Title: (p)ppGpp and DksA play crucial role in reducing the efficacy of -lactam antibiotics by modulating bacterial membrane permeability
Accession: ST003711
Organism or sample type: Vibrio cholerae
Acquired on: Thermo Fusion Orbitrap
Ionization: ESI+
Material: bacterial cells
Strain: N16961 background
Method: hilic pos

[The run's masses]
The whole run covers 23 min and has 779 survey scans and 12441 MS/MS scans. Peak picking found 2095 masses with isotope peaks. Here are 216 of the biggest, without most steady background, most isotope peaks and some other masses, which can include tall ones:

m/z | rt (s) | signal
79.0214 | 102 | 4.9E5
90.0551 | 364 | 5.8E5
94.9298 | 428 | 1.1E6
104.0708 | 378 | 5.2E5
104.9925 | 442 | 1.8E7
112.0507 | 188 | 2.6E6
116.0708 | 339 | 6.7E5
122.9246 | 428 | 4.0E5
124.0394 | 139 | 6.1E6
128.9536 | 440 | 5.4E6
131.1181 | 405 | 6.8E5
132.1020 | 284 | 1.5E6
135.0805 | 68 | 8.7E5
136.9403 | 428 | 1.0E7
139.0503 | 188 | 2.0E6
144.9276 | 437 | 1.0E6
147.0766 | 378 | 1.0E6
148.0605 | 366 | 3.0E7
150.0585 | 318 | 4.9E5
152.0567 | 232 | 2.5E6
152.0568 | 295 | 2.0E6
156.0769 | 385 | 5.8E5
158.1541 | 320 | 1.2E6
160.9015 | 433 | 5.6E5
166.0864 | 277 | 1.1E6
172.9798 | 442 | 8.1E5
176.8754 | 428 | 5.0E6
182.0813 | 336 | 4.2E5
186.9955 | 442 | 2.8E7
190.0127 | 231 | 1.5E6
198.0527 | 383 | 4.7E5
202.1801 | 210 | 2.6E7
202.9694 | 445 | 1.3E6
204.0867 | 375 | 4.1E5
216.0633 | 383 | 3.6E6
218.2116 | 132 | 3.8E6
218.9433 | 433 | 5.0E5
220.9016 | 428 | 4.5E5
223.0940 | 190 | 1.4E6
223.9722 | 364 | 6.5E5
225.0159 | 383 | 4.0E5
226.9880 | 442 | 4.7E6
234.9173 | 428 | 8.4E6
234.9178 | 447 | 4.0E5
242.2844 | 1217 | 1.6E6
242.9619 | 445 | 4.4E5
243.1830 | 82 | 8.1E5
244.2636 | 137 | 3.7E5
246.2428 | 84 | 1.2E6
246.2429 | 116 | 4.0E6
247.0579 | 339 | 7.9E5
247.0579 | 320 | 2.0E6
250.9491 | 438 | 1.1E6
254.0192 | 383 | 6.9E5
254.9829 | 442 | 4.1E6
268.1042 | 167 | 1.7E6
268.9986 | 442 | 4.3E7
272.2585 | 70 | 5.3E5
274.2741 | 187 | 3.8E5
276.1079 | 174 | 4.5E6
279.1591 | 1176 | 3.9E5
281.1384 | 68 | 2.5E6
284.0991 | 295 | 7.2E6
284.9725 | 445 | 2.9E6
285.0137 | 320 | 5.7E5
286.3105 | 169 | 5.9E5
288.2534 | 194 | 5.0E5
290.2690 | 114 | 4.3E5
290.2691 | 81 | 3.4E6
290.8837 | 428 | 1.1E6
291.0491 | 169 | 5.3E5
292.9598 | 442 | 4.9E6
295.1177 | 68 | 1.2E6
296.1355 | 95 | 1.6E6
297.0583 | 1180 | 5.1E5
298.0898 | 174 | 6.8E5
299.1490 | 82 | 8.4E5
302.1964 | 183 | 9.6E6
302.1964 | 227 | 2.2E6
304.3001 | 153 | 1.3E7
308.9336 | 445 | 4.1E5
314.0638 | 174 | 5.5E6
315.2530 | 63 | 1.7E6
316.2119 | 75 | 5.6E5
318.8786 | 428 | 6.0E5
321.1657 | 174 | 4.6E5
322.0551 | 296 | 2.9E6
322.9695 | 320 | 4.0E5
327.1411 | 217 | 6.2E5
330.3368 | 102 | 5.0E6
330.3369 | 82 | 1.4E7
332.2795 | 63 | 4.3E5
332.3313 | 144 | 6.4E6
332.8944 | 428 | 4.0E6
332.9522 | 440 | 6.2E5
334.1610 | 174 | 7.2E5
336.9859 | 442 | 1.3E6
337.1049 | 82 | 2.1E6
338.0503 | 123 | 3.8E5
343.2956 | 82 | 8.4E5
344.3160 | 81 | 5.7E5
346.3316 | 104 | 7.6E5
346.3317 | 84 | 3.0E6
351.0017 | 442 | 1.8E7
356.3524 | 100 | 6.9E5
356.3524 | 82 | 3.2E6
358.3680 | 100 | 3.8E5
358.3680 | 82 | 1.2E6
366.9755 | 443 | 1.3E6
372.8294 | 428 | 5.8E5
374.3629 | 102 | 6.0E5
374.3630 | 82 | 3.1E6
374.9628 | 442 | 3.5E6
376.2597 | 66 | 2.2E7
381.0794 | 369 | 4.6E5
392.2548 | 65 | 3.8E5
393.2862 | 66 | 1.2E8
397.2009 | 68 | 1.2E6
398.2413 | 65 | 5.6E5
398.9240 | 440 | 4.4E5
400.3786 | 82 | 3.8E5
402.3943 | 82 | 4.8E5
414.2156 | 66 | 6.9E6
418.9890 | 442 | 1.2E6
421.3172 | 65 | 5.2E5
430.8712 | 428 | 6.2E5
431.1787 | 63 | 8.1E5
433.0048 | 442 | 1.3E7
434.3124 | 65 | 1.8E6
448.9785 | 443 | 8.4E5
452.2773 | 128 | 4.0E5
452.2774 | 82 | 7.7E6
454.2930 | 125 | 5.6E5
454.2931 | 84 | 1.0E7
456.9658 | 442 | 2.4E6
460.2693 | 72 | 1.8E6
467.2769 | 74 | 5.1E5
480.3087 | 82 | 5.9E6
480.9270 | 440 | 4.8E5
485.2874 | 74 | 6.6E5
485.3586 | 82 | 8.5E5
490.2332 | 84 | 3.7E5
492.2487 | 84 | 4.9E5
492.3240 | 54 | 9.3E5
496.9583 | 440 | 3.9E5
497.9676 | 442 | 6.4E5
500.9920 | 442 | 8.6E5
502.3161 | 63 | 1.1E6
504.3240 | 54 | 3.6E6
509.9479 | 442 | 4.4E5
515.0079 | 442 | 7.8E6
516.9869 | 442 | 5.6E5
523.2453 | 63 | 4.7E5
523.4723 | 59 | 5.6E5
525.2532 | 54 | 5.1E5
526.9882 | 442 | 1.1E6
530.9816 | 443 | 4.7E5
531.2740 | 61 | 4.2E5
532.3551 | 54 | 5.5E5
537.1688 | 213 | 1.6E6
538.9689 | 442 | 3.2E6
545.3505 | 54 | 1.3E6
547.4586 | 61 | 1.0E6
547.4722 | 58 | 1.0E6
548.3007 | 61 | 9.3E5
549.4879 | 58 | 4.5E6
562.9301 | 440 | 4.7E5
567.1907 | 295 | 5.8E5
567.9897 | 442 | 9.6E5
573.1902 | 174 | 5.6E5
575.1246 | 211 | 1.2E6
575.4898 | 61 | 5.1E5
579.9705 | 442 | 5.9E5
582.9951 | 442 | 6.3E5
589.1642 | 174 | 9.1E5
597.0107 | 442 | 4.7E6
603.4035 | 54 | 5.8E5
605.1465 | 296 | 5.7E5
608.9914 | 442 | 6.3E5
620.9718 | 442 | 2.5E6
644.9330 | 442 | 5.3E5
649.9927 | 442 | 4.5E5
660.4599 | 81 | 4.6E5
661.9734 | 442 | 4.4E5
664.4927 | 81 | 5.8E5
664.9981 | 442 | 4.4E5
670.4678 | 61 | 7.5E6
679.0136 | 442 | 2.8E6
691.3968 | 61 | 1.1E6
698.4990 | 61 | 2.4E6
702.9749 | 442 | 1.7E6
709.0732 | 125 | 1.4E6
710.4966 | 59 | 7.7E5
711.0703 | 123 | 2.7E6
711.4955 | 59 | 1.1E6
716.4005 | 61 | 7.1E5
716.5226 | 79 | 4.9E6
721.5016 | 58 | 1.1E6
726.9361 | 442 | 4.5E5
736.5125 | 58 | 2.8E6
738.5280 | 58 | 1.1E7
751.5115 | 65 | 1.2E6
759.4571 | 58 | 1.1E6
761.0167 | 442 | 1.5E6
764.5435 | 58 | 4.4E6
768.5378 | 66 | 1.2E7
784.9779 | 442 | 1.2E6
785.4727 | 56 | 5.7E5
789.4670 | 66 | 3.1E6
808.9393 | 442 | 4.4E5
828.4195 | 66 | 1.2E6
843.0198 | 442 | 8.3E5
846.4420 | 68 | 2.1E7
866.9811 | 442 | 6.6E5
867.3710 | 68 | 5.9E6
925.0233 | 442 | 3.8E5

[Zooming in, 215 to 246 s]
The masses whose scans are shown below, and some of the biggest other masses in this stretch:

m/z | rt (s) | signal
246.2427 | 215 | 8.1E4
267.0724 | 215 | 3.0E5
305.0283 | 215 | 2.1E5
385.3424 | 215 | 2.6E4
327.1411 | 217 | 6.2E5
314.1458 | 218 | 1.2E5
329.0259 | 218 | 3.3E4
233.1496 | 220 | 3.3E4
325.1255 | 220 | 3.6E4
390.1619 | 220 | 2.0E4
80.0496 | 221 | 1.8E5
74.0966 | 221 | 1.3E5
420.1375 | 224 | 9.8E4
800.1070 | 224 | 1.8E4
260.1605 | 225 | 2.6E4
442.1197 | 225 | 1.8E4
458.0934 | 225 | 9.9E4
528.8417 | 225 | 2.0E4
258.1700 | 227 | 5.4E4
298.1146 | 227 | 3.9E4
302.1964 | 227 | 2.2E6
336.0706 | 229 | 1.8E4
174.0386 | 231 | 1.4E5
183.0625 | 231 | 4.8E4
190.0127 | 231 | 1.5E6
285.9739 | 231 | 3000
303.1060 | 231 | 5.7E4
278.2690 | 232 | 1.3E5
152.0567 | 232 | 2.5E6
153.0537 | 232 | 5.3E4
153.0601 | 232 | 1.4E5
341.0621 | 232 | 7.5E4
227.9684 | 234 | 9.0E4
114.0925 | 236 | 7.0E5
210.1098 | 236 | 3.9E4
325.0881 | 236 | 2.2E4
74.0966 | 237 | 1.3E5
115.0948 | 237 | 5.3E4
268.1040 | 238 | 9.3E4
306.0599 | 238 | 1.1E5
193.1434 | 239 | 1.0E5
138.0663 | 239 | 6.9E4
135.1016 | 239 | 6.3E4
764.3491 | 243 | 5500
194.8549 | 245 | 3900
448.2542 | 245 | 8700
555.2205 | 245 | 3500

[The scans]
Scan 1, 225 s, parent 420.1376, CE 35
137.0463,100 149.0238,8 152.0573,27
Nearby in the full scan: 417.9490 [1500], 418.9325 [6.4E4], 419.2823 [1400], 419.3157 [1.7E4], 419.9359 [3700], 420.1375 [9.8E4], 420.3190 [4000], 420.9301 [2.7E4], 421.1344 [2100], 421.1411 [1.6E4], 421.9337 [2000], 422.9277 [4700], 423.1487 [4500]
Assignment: No confident formula. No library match.

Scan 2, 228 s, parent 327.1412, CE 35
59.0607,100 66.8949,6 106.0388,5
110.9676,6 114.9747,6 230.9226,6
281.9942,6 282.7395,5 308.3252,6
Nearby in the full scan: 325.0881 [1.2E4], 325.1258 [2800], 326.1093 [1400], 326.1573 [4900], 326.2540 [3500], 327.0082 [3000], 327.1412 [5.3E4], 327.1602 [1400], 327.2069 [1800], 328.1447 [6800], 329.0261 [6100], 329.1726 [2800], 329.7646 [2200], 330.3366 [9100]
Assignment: No confident formula. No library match.

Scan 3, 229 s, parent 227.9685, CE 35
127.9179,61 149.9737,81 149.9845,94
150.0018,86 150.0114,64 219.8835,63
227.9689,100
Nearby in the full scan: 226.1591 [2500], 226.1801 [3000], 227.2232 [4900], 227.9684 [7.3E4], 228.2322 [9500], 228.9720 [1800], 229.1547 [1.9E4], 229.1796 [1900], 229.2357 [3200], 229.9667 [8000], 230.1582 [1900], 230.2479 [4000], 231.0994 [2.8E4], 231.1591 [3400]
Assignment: Reads as inorganic or metal-containing ion.

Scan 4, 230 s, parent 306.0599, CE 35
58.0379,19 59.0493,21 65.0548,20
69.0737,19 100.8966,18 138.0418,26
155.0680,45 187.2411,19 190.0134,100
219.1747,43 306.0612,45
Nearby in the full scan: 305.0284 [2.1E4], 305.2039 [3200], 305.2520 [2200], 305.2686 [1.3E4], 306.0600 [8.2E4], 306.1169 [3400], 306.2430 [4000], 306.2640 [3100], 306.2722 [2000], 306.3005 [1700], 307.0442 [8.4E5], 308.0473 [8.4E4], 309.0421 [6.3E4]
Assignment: Composition C10H13KN5O4+; not identified further. This ion alone may not settle the call.

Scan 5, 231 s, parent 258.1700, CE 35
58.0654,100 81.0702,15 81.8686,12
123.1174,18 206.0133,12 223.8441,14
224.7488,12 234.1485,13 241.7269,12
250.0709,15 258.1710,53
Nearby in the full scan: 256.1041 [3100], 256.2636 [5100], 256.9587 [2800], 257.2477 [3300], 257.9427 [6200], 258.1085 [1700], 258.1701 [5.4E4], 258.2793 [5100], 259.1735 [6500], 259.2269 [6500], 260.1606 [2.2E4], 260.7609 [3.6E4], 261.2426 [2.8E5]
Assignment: Composition C13H24NO4+; not identified further. A better scan would help confirm this.
Assigned peaks: 58.0654 C3H8N+; 81.0702 C6H9+; 123.1174 C9H15+; 258.1710 C13H24NO4+ (precursor)
Candidates for C13H23NO4 [M+H]+, with the chance of each: 4-oxo-4-(2,2,6,6-tetramethylpiperidin-4-yl)oxybutanoic acid, CC1(C)CC(OC(=O)CCC(=O)O)CC(C)(C)N1, p=0.15; COC(=O)CC(=O)OC1CC(C)(C)NC(C)(C)C1, p=0.08; something else, p=0.77

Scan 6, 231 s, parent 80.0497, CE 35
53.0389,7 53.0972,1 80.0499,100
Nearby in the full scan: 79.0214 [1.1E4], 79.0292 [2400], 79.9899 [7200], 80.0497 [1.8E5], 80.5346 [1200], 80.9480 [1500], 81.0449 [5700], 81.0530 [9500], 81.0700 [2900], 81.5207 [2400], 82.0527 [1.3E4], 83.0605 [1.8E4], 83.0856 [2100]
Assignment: Composition C5H6N+; not identified further. A better scan would help confirm this.
Assigned peaks: 53.0389 C4H5+ (loss of HCN); 80.0499 C5H6N+ (precursor)

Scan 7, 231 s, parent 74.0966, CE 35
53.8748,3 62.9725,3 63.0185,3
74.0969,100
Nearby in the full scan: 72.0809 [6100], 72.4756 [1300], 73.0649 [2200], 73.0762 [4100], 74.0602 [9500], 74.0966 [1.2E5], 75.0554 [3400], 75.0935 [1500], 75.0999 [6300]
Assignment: Best ion formula, uncertain: C4H12N+. A better scan would help confirm this.

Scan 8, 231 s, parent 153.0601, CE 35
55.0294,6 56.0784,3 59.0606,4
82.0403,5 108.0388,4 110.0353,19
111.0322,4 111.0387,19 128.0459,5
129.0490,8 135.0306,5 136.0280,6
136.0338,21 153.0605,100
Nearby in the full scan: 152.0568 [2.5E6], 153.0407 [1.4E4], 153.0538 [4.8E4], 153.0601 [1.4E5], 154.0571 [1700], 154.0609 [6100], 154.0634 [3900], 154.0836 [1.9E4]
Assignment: Composition C5H6N5O+; not identified further. What was isolated is the M+1 isotope of that ion.

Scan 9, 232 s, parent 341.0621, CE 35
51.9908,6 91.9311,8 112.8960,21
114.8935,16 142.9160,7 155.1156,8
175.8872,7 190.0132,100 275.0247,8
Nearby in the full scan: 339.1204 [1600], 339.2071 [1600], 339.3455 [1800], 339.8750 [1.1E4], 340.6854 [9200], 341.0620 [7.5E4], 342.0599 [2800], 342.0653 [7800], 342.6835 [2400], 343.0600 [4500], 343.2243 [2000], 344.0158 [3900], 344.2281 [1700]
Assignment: Reads as inorganic or metal-containing ion. A better scan would help confirm this.

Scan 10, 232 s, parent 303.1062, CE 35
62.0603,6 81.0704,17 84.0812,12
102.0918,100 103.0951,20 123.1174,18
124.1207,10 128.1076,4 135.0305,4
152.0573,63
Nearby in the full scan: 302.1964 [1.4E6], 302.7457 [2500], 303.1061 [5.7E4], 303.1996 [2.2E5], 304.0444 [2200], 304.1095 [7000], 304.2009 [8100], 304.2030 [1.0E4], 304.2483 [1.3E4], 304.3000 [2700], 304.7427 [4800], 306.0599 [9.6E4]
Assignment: Composition C10H11N10O2+; not identified further. This ion alone may not settle the call. The spectrum may be mixed.

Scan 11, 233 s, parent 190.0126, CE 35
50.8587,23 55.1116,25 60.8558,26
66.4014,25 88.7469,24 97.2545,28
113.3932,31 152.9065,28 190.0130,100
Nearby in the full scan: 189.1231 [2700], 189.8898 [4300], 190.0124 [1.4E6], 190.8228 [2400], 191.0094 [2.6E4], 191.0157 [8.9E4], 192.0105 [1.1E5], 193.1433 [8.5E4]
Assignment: Composition C5H5KN5O+; not identified further. This ion alone may not settle the call. Some main peaks are unassigned, so the spectrum may be mixed.

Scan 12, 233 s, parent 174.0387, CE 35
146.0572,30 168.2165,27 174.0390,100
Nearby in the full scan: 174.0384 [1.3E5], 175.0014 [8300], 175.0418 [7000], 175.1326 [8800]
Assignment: Comes out with scan 11, and the two masses fit one molecule, C5H5N5O, as [M+K]+ there and [M+Na]+ here. The ion is then C5H5N5NaO+.

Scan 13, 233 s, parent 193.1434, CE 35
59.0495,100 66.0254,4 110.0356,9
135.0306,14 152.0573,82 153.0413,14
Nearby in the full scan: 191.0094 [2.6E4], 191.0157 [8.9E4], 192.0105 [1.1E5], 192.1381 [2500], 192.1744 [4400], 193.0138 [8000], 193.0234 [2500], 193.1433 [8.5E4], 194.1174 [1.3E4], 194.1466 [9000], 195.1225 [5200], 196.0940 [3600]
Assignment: Likely formula C9H20O4 ([M+H]+, ion C9H21O4+). Some main peaks are unassigned, so the spectrum may be mixed.

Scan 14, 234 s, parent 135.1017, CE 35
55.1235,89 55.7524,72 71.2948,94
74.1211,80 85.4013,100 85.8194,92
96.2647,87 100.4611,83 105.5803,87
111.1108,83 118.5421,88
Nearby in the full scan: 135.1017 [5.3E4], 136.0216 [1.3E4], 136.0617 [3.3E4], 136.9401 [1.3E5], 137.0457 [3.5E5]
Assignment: Composition C6H15O3+; not identified further. A better scan would help confirm this. Some main peaks are unassigned, so the spectrum may be mixed.

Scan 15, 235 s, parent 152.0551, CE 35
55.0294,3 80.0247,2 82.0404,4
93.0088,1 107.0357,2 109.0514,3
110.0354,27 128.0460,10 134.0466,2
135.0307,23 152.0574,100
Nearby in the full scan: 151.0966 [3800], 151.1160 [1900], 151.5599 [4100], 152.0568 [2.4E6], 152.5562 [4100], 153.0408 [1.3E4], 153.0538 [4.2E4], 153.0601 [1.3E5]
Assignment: Elutes with scan 11, and the two masses fit one molecule, C5H5N5O, as [M+K]+ there and [M+H]+ here. Going by this scan only: No confident formula. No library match.

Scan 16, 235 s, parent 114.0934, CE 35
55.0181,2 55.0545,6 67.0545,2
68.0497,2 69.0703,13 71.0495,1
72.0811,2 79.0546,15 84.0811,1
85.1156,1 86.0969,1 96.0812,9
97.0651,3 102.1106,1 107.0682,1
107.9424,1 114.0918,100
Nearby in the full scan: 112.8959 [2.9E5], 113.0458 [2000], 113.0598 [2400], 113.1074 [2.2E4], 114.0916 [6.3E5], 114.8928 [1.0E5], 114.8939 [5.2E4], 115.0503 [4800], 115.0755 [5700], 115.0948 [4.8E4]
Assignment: Likely formula C6H11NO ([M+H]+, ion C6H12NO+).
Assigned peaks: 55.0181 C3H3O+ (loss of C3H9N); 55.0545 C4H7+ (loss of C2H5NO); 67.0545 C5H7+ (loss of CH5NO); 68.0497 C4H6N+ (loss of C2H6O); 69.0703 C5H9+ (loss of CH3NO); 71.0495 C4H7O+ (loss of C2H5N); 72.0811 C4H10N+ (loss of C2H2O); 79.0546 C6H7+ (loss of H2O + NH3); 84.0811 C5H10N+ (loss of CH2O); 86.0969 C5H12N+ (loss of CO); 96.0812 C6H10N+ (loss of H2O); 97.0651 C6H9O+ (loss of NH3); 114.0918 C6H12NO+ (precursor)

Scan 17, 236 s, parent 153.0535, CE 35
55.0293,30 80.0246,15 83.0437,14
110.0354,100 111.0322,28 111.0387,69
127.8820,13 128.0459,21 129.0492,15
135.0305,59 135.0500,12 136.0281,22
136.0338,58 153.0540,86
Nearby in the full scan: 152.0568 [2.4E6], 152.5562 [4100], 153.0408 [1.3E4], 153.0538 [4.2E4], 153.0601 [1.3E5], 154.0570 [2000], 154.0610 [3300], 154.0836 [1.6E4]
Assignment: No confident formula. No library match. The spectrum may be mixed.

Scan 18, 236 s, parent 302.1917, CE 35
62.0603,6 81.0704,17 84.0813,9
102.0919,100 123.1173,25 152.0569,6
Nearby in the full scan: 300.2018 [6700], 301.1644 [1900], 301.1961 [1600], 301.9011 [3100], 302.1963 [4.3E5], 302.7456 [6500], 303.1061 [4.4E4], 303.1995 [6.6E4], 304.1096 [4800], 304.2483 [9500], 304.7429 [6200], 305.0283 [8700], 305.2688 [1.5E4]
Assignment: No confident formula. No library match.

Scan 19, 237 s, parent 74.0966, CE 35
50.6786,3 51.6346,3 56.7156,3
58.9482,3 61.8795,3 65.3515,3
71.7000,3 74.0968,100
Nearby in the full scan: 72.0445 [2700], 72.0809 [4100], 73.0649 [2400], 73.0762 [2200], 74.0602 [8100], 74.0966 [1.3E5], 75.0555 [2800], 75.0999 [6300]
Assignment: Best ion formula, uncertain: C4H12N+. A better scan would help confirm this.

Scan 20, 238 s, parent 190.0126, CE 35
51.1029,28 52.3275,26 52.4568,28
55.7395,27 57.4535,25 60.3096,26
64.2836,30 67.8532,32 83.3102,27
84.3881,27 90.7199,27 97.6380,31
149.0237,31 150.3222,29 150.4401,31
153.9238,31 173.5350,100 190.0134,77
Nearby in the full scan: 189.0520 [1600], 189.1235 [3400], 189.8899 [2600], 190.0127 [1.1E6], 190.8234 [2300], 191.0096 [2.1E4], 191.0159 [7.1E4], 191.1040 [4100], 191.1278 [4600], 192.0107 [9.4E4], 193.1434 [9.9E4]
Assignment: Composition C5H5KN5O+; not identified further. This ion alone may not settle the call. Some main peaks are unassigned, so the spectrum may be mixed.

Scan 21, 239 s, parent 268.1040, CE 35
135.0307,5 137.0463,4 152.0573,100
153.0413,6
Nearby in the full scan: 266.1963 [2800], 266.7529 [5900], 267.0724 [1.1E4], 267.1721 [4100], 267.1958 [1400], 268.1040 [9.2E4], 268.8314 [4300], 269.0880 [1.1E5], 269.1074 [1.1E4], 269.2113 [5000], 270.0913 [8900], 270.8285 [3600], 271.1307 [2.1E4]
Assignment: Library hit: 2'-Deoxyguanosine; C10H13N5O4; [M+H]+; N=c1nc(O)c2ncn(C3CC(O)C(CO)O3)c2[nH]1. Belongs to Purine nucleosides.
Assigned peaks: 135.0307 C5H3N4O+; 152.0573 C5H6N5O+ (piece *n1cnc2c(O)nc(=N)[nH]c21); 153.0413 C5H5N4O2+

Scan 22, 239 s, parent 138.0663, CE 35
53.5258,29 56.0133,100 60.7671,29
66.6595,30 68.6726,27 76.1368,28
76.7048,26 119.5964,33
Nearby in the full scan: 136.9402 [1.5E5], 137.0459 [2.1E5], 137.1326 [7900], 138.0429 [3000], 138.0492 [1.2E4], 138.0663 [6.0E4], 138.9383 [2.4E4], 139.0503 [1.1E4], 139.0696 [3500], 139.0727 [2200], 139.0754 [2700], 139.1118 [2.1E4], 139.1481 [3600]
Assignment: Composition C6H8N3O+; not identified further. A better scan would help confirm this. Some main peaks are unassigned, so the spectrum may be mixed.

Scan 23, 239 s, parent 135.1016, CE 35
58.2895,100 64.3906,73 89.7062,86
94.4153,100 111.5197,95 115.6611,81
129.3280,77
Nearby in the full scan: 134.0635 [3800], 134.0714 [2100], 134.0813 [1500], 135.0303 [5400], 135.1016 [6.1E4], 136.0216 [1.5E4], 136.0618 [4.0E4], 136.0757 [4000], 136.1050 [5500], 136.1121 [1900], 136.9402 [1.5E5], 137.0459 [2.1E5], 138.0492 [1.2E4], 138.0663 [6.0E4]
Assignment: Composition C6H15O3+; not identified further. A better scan would help confirm this. Some main peaks are unassigned, so the spectrum may be mixed.

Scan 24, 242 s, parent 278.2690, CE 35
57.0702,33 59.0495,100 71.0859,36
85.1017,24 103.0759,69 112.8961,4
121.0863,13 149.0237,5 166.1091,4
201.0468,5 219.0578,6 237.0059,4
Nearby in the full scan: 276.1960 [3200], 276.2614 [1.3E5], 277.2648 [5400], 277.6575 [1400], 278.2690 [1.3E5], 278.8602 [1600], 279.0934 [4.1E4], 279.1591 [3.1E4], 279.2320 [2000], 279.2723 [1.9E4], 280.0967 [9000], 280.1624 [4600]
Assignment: Tentatively 1-[2-(2-methoxyethoxy)ethoxy]decane, CCCCCCCCCCOCCOCCOC or a related isomer (C15H32O3, [M+NH4]+). Likely class: Organooxygen compounds.
Assigned peaks: 57.0702 C4H9+; 59.0495 C3H7O+; 71.0859 C5H11+; 85.1017 C6H13+; 103.0759 C5H11O2+; 121.0863 C5H13O3+

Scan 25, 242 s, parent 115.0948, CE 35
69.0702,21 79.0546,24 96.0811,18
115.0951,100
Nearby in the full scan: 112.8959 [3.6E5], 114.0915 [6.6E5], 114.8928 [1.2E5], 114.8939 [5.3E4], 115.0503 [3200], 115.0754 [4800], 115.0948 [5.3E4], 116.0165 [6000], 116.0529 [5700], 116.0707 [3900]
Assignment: Tentatively Caprolactam, OC1=NCCCCC1 (C6H11NO, [M+H]+). What was isolated is the M+1 isotope of that ion. The spectrum may be mixed.

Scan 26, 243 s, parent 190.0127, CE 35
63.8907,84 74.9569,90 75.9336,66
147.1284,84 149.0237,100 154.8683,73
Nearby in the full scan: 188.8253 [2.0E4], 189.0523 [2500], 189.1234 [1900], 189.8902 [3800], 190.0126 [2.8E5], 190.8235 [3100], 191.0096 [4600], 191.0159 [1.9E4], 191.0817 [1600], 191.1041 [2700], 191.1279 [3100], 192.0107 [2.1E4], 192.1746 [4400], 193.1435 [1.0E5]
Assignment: Composition C5H5KN5O+; not identified further. This ion alone may not settle the call. Some main peaks are unassigned, so the spectrum may be mixed.

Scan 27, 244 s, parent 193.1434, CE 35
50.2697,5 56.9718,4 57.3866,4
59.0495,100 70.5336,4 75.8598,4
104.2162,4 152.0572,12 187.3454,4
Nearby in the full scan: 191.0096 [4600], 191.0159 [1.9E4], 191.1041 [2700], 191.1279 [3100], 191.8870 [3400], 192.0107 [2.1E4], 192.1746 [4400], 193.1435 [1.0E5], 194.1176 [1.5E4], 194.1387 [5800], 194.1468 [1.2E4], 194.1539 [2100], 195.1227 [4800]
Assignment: Composition C9H21O4+; not identified further.
Assigned peaks: 59.0495 C3H7O+

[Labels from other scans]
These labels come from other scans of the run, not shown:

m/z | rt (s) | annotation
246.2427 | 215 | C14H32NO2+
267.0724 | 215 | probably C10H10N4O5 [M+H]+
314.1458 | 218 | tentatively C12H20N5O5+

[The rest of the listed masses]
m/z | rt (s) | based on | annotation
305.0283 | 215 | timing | probably [M+K]+ of the molecule that gives 267.0724 (C10H10N4O5)
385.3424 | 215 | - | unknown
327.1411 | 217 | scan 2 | unknown
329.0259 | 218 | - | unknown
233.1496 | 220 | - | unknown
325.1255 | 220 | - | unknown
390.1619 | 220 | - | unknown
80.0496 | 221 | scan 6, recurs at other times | probably C5H6N+ (perhaps background, or a peak's tail)
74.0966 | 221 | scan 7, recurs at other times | tentatively C4H12N+ (perhaps background, or a peak's tail)
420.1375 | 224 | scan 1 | unknown
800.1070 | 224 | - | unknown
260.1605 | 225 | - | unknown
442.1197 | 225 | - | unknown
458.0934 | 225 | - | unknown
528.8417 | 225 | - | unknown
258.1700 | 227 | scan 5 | probably C13H24NO4+
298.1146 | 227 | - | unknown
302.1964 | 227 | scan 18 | unknown
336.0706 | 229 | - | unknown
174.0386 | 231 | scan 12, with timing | probably [M+Na]+ of the molecule that gives 190.0127 (C5H5N5O)
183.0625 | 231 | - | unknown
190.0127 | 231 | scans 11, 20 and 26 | probably C5H5KN5O+ (the spectrum may be mixed), which with 152.0567, 174.0386, 303.1060 and 341.0621 fits [M+K]+ of C5H5N5O
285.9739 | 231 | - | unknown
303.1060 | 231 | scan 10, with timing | probably [2M+H]+ of the molecule that gives 190.0127 (C5H5N5O)
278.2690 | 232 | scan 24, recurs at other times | tentatively 1-[2-(2-methoxyethoxy)ethoxy]decane or an isomer, C15H32O3 [M+NH4]+, usually a lab contaminant (perhaps background, or a peak's tail)
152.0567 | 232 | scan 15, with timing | probably [M+H]+ of the molecule that gives 190.0127 (C5H5N5O)
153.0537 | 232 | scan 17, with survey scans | probably an isotope peak of 152.0567
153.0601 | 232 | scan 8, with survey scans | probably an isotope peak of 152.0567
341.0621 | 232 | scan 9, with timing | probably [2M+K]+ of the molecule that gives 190.0127 (C5H5N5O)
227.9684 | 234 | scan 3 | probably an inorganic or metal-containing ion
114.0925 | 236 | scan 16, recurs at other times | probably C6H11NO [M+H]+ (perhaps background, or a peak's tail)
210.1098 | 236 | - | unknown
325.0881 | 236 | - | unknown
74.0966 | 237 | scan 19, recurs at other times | tentatively C4H12N+ (perhaps background, or a peak's tail)
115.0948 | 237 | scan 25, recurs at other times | perhaps an isotope peak of C6H12NO+ (perhaps background, or a peak's tail)
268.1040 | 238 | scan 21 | putatively 2'-Deoxyguanosine, C10H13N5O4 [M+H]+
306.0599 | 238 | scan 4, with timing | probably [M+K]+ of the molecule that gives 268.1040 (putatively 2'-Deoxyguanosine)
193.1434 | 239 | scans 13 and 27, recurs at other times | probably C9H20O4 [M+H]+ (the spectrum may be mixed) (perhaps background, or a peak's tail)
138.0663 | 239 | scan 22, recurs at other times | probably C6H8N3O+ (the spectrum may be mixed) (perhaps background, or a peak's tail)
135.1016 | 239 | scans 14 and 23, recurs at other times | probably C6H15O3+ (the spectrum may be mixed) (perhaps background, or a peak's tail)
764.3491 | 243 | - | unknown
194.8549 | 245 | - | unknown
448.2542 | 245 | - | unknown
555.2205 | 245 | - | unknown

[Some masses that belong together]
- At 215 s, 2 masses probably come from one molecule, C10H10N4O5: 267.0724 [M+H]+ and 305.0283 [M+K]+.
- At 231 s, 5 masses probably come from one molecule, C5H5N5O: 190.0127 [M+K]+, 152.0567 [M+H]+, 174.0386 [M+Na]+, 303.1060 [2M+H]+ and 341.0621 [2M+K]+.
- At 238 s, 2 masses probably come from one molecule, putatively 2'-Deoxyguanosine (C10H13N5O4): 268.1040 [M+H]+ and 306.0599 [M+K]+.